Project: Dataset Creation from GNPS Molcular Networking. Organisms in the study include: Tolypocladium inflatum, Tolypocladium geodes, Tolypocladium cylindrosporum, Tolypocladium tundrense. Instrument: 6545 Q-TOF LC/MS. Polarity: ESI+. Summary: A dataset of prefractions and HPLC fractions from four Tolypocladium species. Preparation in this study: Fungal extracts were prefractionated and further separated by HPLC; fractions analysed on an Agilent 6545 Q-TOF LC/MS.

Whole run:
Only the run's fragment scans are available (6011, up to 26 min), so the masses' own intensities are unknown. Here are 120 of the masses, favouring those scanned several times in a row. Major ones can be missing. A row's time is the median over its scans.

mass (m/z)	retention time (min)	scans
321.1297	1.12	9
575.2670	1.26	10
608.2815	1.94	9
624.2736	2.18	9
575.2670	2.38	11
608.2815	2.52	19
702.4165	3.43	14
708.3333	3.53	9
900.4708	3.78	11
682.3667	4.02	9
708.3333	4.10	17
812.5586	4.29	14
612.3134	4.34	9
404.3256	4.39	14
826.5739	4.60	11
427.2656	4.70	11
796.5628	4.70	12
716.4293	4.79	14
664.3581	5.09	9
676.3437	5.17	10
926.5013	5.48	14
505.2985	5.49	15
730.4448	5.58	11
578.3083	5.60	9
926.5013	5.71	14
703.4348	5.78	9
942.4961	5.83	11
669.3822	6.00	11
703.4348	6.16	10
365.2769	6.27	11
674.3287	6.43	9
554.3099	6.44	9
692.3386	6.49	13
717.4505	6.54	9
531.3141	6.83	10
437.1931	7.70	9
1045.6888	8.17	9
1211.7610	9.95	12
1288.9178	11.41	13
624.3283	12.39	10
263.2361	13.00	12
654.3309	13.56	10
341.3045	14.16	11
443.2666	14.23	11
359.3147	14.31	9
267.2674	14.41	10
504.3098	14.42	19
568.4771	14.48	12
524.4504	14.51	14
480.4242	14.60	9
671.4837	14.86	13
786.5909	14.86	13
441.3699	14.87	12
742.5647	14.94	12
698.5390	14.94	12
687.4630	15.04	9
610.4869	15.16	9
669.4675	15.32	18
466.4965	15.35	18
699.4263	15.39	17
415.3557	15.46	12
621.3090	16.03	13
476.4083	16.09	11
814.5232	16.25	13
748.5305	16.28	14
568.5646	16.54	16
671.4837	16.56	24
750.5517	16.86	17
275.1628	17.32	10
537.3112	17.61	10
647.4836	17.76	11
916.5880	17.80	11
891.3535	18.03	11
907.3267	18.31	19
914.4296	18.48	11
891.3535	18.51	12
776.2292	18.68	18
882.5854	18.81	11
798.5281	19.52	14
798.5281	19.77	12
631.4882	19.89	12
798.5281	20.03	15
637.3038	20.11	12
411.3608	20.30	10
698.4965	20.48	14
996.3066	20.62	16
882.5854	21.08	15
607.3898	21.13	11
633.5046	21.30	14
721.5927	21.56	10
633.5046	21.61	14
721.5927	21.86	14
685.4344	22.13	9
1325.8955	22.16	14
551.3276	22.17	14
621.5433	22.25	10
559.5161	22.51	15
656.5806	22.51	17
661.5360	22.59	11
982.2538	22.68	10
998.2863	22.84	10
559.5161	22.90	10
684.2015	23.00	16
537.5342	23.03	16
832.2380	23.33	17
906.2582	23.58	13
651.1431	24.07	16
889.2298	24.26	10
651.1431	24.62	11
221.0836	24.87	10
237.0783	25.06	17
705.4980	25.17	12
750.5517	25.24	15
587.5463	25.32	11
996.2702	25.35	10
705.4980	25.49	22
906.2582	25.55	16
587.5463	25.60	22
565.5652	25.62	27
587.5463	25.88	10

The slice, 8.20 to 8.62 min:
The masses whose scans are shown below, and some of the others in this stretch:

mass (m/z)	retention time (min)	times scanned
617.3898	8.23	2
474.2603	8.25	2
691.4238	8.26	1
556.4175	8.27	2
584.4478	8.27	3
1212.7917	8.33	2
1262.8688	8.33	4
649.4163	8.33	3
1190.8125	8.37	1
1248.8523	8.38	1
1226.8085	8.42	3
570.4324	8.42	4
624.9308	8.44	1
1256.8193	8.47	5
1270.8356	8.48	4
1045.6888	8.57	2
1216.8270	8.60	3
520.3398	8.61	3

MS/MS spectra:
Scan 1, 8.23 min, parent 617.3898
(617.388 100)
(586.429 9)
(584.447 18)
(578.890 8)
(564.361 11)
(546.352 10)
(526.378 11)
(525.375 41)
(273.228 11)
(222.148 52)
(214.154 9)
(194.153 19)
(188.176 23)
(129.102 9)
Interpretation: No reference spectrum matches. No confident formula. Fragments with one fitting formula: 129.102 C6H13N2O+.

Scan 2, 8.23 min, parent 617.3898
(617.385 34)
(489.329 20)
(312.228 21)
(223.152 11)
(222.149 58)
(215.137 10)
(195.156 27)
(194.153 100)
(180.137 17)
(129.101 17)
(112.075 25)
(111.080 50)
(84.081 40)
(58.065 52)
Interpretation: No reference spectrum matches. No confident formula. Fragments with one fitting formula: 84.081 C5H10N+, 58.065 C3H8N+.

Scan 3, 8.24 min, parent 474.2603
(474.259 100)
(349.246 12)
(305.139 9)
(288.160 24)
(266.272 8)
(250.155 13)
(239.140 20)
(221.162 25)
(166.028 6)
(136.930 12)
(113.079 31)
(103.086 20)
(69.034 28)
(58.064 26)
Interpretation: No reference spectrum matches. No confident formula. Fragments with one fitting formula: 103.086 C4H11N2O+, 69.034 C4H5O+, 58.064 C3H8N+.

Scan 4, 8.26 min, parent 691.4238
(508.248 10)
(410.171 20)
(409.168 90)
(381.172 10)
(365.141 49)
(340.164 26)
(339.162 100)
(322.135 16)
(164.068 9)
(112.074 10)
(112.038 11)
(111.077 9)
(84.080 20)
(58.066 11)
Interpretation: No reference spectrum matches. No confident formula. Fragments with one fitting formula: 112.038 C5H6NO2+, 84.080 C5H10N+, 58.066 C3H8N+.

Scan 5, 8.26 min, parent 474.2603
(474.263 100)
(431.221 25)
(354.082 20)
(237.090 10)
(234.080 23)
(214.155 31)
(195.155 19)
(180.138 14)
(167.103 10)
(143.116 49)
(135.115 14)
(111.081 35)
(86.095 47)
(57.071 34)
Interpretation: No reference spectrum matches. No confident formula. Fragments with one fitting formula: 111.081 C7H11O+, 57.071 C4H9+.

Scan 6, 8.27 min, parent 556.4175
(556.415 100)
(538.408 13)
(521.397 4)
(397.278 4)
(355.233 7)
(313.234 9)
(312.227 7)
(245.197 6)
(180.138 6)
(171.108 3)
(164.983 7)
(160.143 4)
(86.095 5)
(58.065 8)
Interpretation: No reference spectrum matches. No confident formula. Precursor loses H2O to 538.408. Fragments with one fitting formula: 58.065 C3H8N+.

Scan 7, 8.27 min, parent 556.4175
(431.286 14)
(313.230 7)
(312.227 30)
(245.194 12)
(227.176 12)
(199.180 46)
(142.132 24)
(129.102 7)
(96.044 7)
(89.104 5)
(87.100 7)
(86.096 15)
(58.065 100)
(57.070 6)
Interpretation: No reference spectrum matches. No confident formula. Fragments with one fitting formula: 86.096 C5H12N+, 58.065 C3H8N+, 57.070 C4H9+.

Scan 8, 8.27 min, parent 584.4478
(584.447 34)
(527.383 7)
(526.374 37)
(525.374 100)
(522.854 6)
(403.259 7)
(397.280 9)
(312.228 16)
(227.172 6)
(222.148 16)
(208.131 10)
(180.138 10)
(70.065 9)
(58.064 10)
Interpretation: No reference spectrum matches. No confident formula. Precursor loses C3H9N to 525.374. Fragments with one fitting formula: 70.065 C4H8N+, 58.064 C3H8N+.

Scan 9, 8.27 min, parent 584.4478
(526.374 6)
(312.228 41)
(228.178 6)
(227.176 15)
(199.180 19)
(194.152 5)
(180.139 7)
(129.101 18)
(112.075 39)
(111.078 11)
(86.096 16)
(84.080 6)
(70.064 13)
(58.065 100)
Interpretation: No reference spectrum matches. No confident formula. Fragments with one fitting formula: 86.096 C5H12N+, 84.080 C5H10N+, 70.064 C4H8N+, 58.065 C3H8N+.

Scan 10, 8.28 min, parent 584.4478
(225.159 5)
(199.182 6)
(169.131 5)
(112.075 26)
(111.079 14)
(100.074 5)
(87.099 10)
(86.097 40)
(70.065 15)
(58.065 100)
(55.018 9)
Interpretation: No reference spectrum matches. No confident formula. Fragments with one fitting formula: 86.097 C5H12N+, 70.065 C4H8N+, 58.065 C3H8N+, 55.018 C3H3O+.

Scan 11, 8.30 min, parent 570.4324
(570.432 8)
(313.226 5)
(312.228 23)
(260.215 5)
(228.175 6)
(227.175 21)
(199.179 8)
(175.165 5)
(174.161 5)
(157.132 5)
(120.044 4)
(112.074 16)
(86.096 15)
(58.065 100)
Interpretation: Ion formula probably C28H56N7O5+.
Peak formulas, by exact mass:
  58.065: C3H8N+
  86.096: C5H12N+
  120.044: C7H6NO+
  174.161: C8H20N3O+
  227.175: C12H23N2O2+
  228.175: C16H22N+
  312.228: C16H30N3O3+
  313.226: C20H29N2O+
  570.432: precursor

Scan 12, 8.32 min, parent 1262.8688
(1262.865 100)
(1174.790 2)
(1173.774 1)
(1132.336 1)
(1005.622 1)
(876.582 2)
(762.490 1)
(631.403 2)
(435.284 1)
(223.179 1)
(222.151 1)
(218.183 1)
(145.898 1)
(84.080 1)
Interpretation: Composition C64H116N11O14+; not identified further. This scan alone may not settle the call.
Peak formulas, by exact mass:
  84.080: C5H10N+
  1005.622: C50H85N8O13+
  1173.774: C61H105N8O14+ loss of C3H11N3
  1262.865: precursor

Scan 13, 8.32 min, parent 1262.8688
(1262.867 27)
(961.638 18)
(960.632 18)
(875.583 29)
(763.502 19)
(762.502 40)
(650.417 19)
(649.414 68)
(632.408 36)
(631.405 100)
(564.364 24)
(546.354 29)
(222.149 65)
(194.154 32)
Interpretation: Composition C64H116N11O14+; not identified further. Some main peaks are unassigned, so the spectrum may be mixed.

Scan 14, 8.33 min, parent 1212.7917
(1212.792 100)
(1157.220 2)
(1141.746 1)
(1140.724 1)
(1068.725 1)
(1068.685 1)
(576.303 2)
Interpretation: Ion formula probably C60H107N11NaO13+.
Peak formulas, by exact mass:
  1140.724: C57H99N9NaO13+ loss of C3H8N2
  1212.792: precursor

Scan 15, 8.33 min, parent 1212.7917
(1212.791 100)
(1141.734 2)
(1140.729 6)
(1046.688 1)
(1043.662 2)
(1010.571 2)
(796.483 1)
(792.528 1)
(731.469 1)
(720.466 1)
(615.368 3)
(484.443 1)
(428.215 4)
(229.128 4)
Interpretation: Ion formula probably C60H107N11NaO13+. This ion alone may not settle the call.
Peak formulas, by exact mass:
  229.128: C9H17N4O3+
  1010.571: C50H81N7NaO13+
  1212.791: precursor

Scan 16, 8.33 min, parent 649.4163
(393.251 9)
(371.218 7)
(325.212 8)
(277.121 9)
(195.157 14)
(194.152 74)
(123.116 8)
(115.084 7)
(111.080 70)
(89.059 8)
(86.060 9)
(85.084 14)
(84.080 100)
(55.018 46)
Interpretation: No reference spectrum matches. No confident formula. Fragments with one fitting formula: 123.116 C9H15+, 86.060 C4H8NO+, 84.080 C5H10N+, 55.018 C3H3O+.

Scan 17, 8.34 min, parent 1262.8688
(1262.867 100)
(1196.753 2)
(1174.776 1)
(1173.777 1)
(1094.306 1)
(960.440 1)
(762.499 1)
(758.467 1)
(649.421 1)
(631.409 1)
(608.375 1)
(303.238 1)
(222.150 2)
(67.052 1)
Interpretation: Composition C64H116N11O14+; not identified further. This scan alone may not settle the call.

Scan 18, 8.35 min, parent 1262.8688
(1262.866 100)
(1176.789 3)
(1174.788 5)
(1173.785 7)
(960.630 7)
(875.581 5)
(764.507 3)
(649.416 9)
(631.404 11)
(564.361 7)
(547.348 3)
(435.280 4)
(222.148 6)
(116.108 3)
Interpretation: Composition C64H116N11O14+; not identified further.
Peak formulas, by exact mass:
  222.148: C13H20NO2+
  1173.785: C60H105N10O13+ loss of C4H11NO
  1262.866: precursor
Possible structures for C64H115N11O14 [M+H]+ (probability):
  18% oxeclosporin, CC=CCC(C)C(O)C1C(=O)NC(CC)C(=O)N(C)CC(=O)N(C)C(CC(C)C)C(=O)NC(C(C)C)C(=O)N(C)C(CC(C)C)C(=O)NC(C)C(=O)NC(COCCO)C(=O)N(C)C(CC(C)C)C(=O)N(C)C(CC(C)C)C(=O)N(C)C(C(C)C)C(=O)N1C
  9% CC=CCC(C)C(O)C1C(=O)NC(CC)C(=O)N(C)C(CO)C(=O)N(C)C(CC(C)(C)OC)C(=O)NC(C(C)C)C(=O)N(C)C(CC(C)C)C(=O)NC(C)C(=O)NC(C)C(=O)N(C)C(CC(C)C)C(=O)N(C)C(CC(C)C)C(=O)N(C)C(C(C)C)C(=O)N1C
  5% CC=CCC(C)C(O)C1C(=O)NC(CC)C(=O)N(C)C(C)C(=O)N(C)C(C(COC)COC)C(=O)NC(C(C)C)C(=O)N(C)C(CC(C)C)C(=O)NC(C)C(=O)NC(C)C(=O)N(C)C(CC(C)C)C(=O)N(C)C(CC(C)C)C(=O)N(C)C(C(C)C)C(=O)N1C
  5% CC=CCC(C)C(O)C1C(=O)NC(CC)C(=O)N(C)C(OCCO)C(=O)N(C)C(CC(C)C)C(=O)NC(C(C)C)C(=O)N(C)C(CC(C)C)C(=O)NC(C)C(=O)NC(C)C(=O)N(C)C(CC(C)C)C(=O)N(C)C(CC(C)C)C(=O)N(C)C(C(C)C)C(=O)N1C
  5% CC=CCC(C)C(O)C1C(=O)N(C)C(CC)C(=O)N(C)C(CO)C(=O)N(C)C(CC(C)(C)O)C(=O)NC(C(C)C)C(=O)N(C)C(CC(C)C)C(=O)NC(C)C(=O)NC(C)C(=O)N(C)C(CC(C)C)C(=O)N(C)C(CC(C)C)C(=O)N(C)C(C(C)C)C(=O)N1C
  58% something else

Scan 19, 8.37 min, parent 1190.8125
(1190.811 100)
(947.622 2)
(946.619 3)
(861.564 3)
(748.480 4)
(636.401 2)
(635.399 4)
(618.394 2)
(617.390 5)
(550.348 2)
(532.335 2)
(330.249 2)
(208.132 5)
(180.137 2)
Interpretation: Composition C60H108N11O13+; not identified further.
Peak formulas, by exact mass:
  180.137: C11H18NO+
  330.249: C15H32N5O3+
  1190.811: precursor
Possible structures for C60H107N11O13 [M+H]+ (probability):
  9% CCC(=O)CC(O)CC(C)CC(NC(=O)C1CCCN1C(=O)C=CC(C)CC)C(=O)NC(C(=O)NC(C)(C)C(=O)NC(CC(C)C)C(=O)NC(CC(C)C)C(=O)NC(C)(C)C(=O)NC(C)(C)C(=O)NCCC(=O)NC(C)CNC)C(O)C(C)C
  5% CCC(=O)CC(O)CC(C)CC(NC(=O)C1CC(C)CN1C(=O)C=CC(C)CC)C(=O)NC(C(=O)NC(C)(C)C(=O)NC(CC(C)C)C(=O)NC(CC(C)C)C(=O)NC(C)(C)C(=O)NC(C)(C)C(=O)NCCC(=O)NC(C)CN)C(O)C(C)C
  86% something else

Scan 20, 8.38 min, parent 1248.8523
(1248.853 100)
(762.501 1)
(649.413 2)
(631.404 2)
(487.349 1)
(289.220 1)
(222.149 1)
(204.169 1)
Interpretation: Ion formula probably C63H114N11O14+.

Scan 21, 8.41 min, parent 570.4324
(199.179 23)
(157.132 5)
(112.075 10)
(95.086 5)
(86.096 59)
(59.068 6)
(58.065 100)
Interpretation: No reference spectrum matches. No confident formula. Fragments with one fitting formula: 86.096 C5H12N+, 58.065 C3H8N+.

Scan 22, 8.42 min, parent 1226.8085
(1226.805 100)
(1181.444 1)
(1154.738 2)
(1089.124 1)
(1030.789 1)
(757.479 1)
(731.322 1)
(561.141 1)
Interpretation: Ion formula probably C61H109N11NaO13+.
Peak formulas, by exact mass:
  1154.738: C58H101N9NaO13+ loss of C3H8N2
  1226.805: precursor
Possible structures for C61H109N11O13 [M+Na]+ (probability):
  23% Leucinostatin B, CCC(=O)CC(O)CC(C)CC(NC(=O)C1CC(C)CN1C(=O)C=CC(C)CC)C(=O)NC(C(=O)NC(C)(C)C(=O)NC(CC(C)C)C(=O)NC(CC(C)C)C(=O)NC(C)(C)C(=O)NC(C)(C)C(=O)NCCC(=O)NC(C)CNC)C(O)C(C)C
  11% CC=CCC(C)C(O)C1C(=O)NC(CC)C(=O)N(C)CC(=O)N(C)C(CC(C)C)C(=O)NC(C(C)O)C(=O)N(C)C(CC(C)C)C(=O)NC(C)C(=O)NC(C)C(=O)N(C)C(CC(C)C)C(=O)N(C)C(CC(C)C)C(=O)N(C)C(C(C)C)C(=O)N1C
  5% CC=CCC(C)C(O)C1C(=O)NC(C)C(=O)N(C)CC(=O)N(C)C(CC(C)CO)C(=O)NC(C(C)C)C(=O)N(C)C(CC(C)C)C(=O)NC(C)C(=O)NC(C)C(=O)N(C)C(CC(C)C)C(=O)N(C)C(CC(C)C)C(=O)N(C)C(C(C)C)C(=O)N1C
  4% CC=CCC(C)C(O)C1C(=O)NC(CC)C(=O)N(C)CC(=O)N(C)C(CC(C)C)C(=O)NC(C(C)C)C(=O)N(C)C(CC(C)C)C(=O)NC(C)C(=O)NC(C)C(=O)N(C)C(CC(C)C)C(=O)N(C)C(CC(C)C)C(=O)N(C)C(C(C)O)C(=O)N1C
  4% CC=CCC(C)C(O)C1C(=O)NC(C(C)O)C(=O)N(C)CC(=O)N(C)C(CC(C)C)C(=O)NC(C(C)C)C(=O)N(C)C(CC(C)C)C(=O)NC(C)C(=O)NC(C)C(=O)N(C)C(CC(C)C)C(=O)N(C)C(CC(C)C)C(=O)NC(C(C)C)C(=O)N1C
  53% something else

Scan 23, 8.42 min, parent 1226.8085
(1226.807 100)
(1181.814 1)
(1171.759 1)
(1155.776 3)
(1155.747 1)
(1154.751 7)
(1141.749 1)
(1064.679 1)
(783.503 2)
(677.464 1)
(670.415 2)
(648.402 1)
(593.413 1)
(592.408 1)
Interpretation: [M+Na]+ of C61H109N11O13; a weak lead is Leucinostatin B, CCC(=O)CC(O)CC(C)CC(NC(=O)C1CC(C)CN1C(=O)C=CC(C)CC)C(=O)NC(C(=O)NC(C)(C)C(=O)NC(CC(C)C)C(=O)NC(CC(C)C)C(=O)NC(C)(C)C(=O)NC(C)(C)C(=O)NCCC(=O)NC(C)CNC)C(O)C(C)C or something close to it.
Peak formulas, by exact mass:
  1171.759: C58H104N10NaO13+ loss of C3H5N
  1181.814: C60H108N11NaO11+•
  1226.807: precursor

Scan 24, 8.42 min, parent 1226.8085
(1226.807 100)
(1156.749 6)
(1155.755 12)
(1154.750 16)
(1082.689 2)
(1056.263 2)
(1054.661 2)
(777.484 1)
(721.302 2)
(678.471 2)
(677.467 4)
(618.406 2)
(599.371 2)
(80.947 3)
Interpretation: [M+Na]+ of C61H109N11O13; a weak lead is Leucinostatin B, CCC(=O)CC(O)CC(C)CC(NC(=O)C1CC(C)CN1C(=O)C=CC(C)CC)C(=O)NC(C(=O)NC(C)(C)C(=O)NC(CC(C)C)C(=O)NC(CC(C)C)C(=O)NC(C)(C)C(=O)NC(C)(C)C(=O)NCCC(=O)NC(C)CNC)C(O)C(C)C or something close to it. Likely class: Peptidomimetics.
Possible structures for C61H109N11O13 [M+Na]+ (probability):
  40% Leucinostatin B, CCC(=O)CC(O)CC(C)CC(NC(=O)C1CC(C)CN1C(=O)C=CC(C)CC)C(=O)NC(C(=O)NC(C)(C)C(=O)NC(CC(C)C)C(=O)NC(CC(C)C)C(=O)NC(C)(C)C(=O)NC(C)(C)C(=O)NCCC(=O)NC(C)CNC)C(O)C(C)C
  8% CC=CCC(C)C(O)C1C(=O)NC(CC)C(=O)N(C)CC(=O)N(C)C(CC(C)C)C(=O)NC(C(C)O)C(=O)N(C)C(CC(C)C)C(=O)NC(C)C(=O)NC(C)C(=O)N(C)C(CC(C)C)C(=O)N(C)C(CC(C)C)C(=O)N(C)C(C(C)C)C(=O)N1C
  5% CC=CCC(C)C(O)C1C(=O)NC(C)C(=O)N(C)CC(=O)N(C)C(CC(C)CO)C(=O)NC(C(C)C)C(=O)N(C)C(CC(C)C)C(=O)NC(C)C(=O)NC(C)C(=O)N(C)C(CC(C)C)C(=O)N(C)C(CC(C)C)C(=O)N(C)C(C(C)C)C(=O)N1C
  3% CC=CCC(C)C(O)C1C(=O)NC(CC)C(=O)N(C)CC(=O)N(C)C(CC(C)C)C(=O)NC(C(C)C)C(=O)N(C)C(CC(C)C)C(=O)NC(C)C(=O)NC(C)C(=O)N(C)C(CC(C)C)C(=O)N(C)C(CC(C)C)C(=O)N(C)C(C(C)O)C(=O)N1C
  44% something else

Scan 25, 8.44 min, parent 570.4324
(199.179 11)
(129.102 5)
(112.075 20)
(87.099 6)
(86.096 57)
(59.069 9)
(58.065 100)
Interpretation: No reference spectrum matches. No confident formula. Fragments with one fitting formula: 86.096 C5H12N+, 58.065 C3H8N+.

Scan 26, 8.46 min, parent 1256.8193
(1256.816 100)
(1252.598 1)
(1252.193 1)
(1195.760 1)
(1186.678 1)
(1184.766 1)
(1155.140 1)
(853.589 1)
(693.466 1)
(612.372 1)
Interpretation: Ion formula probably C62H111N11NaO14+.

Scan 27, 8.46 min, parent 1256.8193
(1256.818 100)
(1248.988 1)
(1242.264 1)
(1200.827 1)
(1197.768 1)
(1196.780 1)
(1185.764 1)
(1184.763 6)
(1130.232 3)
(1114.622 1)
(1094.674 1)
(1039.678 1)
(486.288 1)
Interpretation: Ion formula probably C62H111N11NaO14+.

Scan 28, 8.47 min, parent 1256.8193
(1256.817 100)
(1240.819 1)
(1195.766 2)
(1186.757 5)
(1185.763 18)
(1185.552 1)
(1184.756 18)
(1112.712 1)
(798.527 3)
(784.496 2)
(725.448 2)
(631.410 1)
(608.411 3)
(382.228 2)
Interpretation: Ion formula probably C62H111N11NaO14+.
Peak formulas, by exact mass:
  1195.766: C60H104N10NaO13+ loss of C2H7NO
  1256.817: precursor
Possible structures for C62H111N11O14 [M+Na]+ (probability):
  13% CCC(=O)CC(O)CC(C)CC(NC(=O)C1CC(C)CN1C(=O)C=CC(C)CC)C(=O)NC(C(=O)NC(C)(C)C(=O)NC(CC(C)C)C(=O)NC(CC(C)C)C(=O)NC(C)(C)C(=O)NC(C)(C)C(=O)NCCC(=O)NC(C)CCCON)C(O)C(C)C
  4% CC=CCC(C)C(O)C1C(=O)NC(CC)C(=O)N(C)CC(=O)N(C)C(CC(C)CO)C(=O)NC(C(C)C)C(=O)N(C)C(CC(C)CO)C(=O)NC(C)C(=O)NC(C)C(=O)N(C)C(CC(C)C)C(=O)N(C)C(CC(C)C)C(=O)N(C)C(C(C)C)C(=O)N1C
  3% Leucinostatin K, CCC(=O)CC(O)CC(C)CC(NC(=O)C1CC(C)CN1C(=O)C=CC(C)CC)C(=O)NC(C(=O)NC(C)(C)C(=O)NC(CC(C)C)C(=O)NC(CC(C)C)C(=O)NC(C)(C)C(=O)NC(C)(C)C(=O)NCCC(=O)NC(C)C[N+](C)(C)[O-])C(O)C(C)C
  3% CC=CCC(C)C(O)C1C(=O)NC(C(C)O)C(=O)N(C)CC(=O)N(C)C(CC(C)CO)C(=O)NC(C(C)C)C(=O)N(C)C(CC(C)C)C(=O)NC(C)C(=O)NC(C)C(=O)N(C)C(CC(C)C)C(=O)N(C)C(CC(C)C)C(=O)N(C)C(C(C)C)C(=O)N1C
  77% something else

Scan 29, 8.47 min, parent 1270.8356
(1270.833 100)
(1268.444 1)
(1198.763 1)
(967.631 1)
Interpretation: Ion formula probably C63H113N11NaO14+. This ion alone may not settle the call.
Peak formulas, by exact mass:
  1198.763: C60H105N9NaO14+ loss of C3H8N2
  1270.833: precursor

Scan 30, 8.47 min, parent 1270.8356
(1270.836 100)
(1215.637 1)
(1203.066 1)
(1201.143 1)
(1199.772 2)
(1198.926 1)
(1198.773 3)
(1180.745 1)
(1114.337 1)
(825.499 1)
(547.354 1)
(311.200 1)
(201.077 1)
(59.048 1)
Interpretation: Ion formula probably C63H113N11NaO14+. This ion alone may not settle the call.
Peak formulas, by exact mass:
  59.048: C3H7O+
  311.200: C21H27O2+
  1180.745: C61H103N7NaO14+ loss of C2H10N4
  1270.836: precursor

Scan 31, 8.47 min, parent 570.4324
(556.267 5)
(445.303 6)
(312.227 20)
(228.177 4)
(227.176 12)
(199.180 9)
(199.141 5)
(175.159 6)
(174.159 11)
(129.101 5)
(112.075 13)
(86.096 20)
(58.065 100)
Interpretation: Ion formula probably C28H56N7O5+.
Peak formulas, by exact mass:
  58.065: C3H8N+
  86.096: C5H12N+
  112.075: C6H10NO+
  174.159: C8H20N3O+
  199.180: C11H23N2O+
  227.176: C12H23N2O2+
  312.227: C16H30N3O3+

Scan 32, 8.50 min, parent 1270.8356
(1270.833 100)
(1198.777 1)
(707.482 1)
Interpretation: Ion formula probably C63H113N11NaO14+. This ion alone may not settle the call.

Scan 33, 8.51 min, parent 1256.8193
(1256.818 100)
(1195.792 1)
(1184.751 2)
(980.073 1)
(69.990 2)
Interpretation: Ion formula probably C62H111N11NaO14+.
Peak formulas, by exact mass:
  1184.751: C59H103N9NaO14+ loss of C3H8N2
  1256.818: precursor
Possible structures for C62H111N11O14 [M+Na]+ (probability):
  9% CCC(=O)CC(O)CC(C)CC(NC(=O)C1CC(C)CN1C(=O)C=CC(C)CC)C(=O)NC(C(=O)NC(C)(C)C(=O)NC(CC(C)C)C(=O)NC(CC(C)C)C(=O)NC(C)(C)C(=O)NC(C)(C)C(=O)NCCC(=O)NC(C)CCCON)C(O)C(C)C
  7% CC=CCC(C)C(O)C1C(=O)NC(CC)C(=O)N(C)CC(=O)N(C)C(CC(C)(C)O)C(=O)NC(C(C)C)C(=O)N(C)C(CC(C)(C)O)C(=O)NC(C)C(=O)NC(C)C(=O)N(C)C(CC(C)C)C(=O)N(C)C(CC(C)C)C(=O)N(C)C(C(C)C)C(=O)N1C
  7% CC=CCC(C)C(O)C1C(=O)NC(C(C)O)C(=O)N(C)CC(=O)N(C)C(CC(C)C)C(=O)NC(C(C)C)C(=O)N(C)C(CC(C)C)C(=O)NC(C)C(=O)NC(C)C(=O)N(C)C(CC(C)CO)C(=O)N(C)C(CC(C)C)C(=O)N(C)C(C(C)C)C(=O)N1C
  6% CC=CCC(C)C(O)C1C(=O)NC(CC)C(=O)N(C)CC(=O)N(C)C(CC(C)CO)C(=O)NC(C(C)C)C(=O)N(C)C(CC(C)CO)C(=O)NC(C)C(=O)NC(C)C(=O)N(C)C(CC(C)C)C(=O)N(C)C(CC(C)C)C(=O)N(C)C(C(C)C)C(=O)N1C
  5% cyclosporin A metabolite M10, CC=CCC(C)C(O)C1C(=O)NC(CC)C(=O)N(C)CC(=O)N(C)C(CC(C)(C)O)C(=O)NC(C(C)C)C(=O)N(C)C(CC(C)C)C(=O)NC(C)C(=O)NC(C)C(=O)N(C)C(CC(C)(C)O)C(=O)N(C)C(CC(C)C)C(=O)N(C)C(C(C)C)C(=O)N1C
  66% something else

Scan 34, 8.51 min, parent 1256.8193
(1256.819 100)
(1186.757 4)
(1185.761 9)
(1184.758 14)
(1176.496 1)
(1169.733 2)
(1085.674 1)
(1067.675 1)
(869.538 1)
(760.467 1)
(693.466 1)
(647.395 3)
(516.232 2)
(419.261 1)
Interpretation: [M+Na]+ of C62H111N11O14; probably Leucinostatin K, CCC(=O)CC(O)CC(C)CC(NC(=O)C1CC(C)CN1C(=O)C=CC(C)CC)C(=O)NC(C(=O)NC(C)(C)C(=O)NC(CC(C)C)C(=O)NC(CC(C)C)C(=O)NC(C)(C)C(=O)NC(C)(C)C(=O)NCCC(=O)NC(C)C[N+](C)(C)[O-])C(O)C(C)C or a near isomer. Likely class: Peptidomimetics.
Peak formulas, by exact mass:
  1169.733: C59H102N8NaO14+ loss of C3H9N3
  1256.819: precursor

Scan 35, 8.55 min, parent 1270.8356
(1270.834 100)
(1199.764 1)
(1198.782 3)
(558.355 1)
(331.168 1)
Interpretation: Ion formula probably C63H113N11NaO14+.

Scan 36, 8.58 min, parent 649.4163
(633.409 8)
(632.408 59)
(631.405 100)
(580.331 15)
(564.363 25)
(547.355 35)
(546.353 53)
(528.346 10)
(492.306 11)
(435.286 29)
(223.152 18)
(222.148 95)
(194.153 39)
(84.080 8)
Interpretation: Ion formula probably C34H57N4O8+.
Peak formulas, by exact mass:
  84.080: C5H10N+
  194.153: C12H20NO+
  222.148: C13H20NO2+
  435.286: C24H39N2O5+
  492.306: C26H42N3O6+
  546.353: C30H48N3O6+
  564.363: C30H50N3O7+ loss of C4H7NO
  631.405: C34H55N4O7+ loss of H2O

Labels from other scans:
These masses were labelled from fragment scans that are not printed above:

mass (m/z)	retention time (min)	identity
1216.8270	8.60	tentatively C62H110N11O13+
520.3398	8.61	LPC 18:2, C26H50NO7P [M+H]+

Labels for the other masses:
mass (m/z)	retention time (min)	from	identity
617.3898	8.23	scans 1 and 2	unlabelled
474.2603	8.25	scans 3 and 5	unlabelled
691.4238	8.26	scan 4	unlabelled
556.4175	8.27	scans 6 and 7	unlabelled
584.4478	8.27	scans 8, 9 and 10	unlabelled
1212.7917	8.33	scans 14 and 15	tentatively C60H107N11NaO13+
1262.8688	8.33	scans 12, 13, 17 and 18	probably C64H116N11O14+
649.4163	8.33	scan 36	tentatively C34H57N4O8+
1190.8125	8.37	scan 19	C60H108N11O13+
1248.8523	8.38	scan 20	tentatively C63H114N11O14+
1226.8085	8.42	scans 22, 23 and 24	tentatively Leucinostatin B or an isomer, C61H109N11O13 [M+Na]+
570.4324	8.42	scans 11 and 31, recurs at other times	tentatively C28H56N7O5+ (perhaps background, or a peak's tail)
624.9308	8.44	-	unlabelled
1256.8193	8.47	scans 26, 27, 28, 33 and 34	likely Leucinostatin K or an isomer, C62H111N11O14 [M+Na]+
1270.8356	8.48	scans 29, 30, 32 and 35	tentatively C63H113N11NaO14+
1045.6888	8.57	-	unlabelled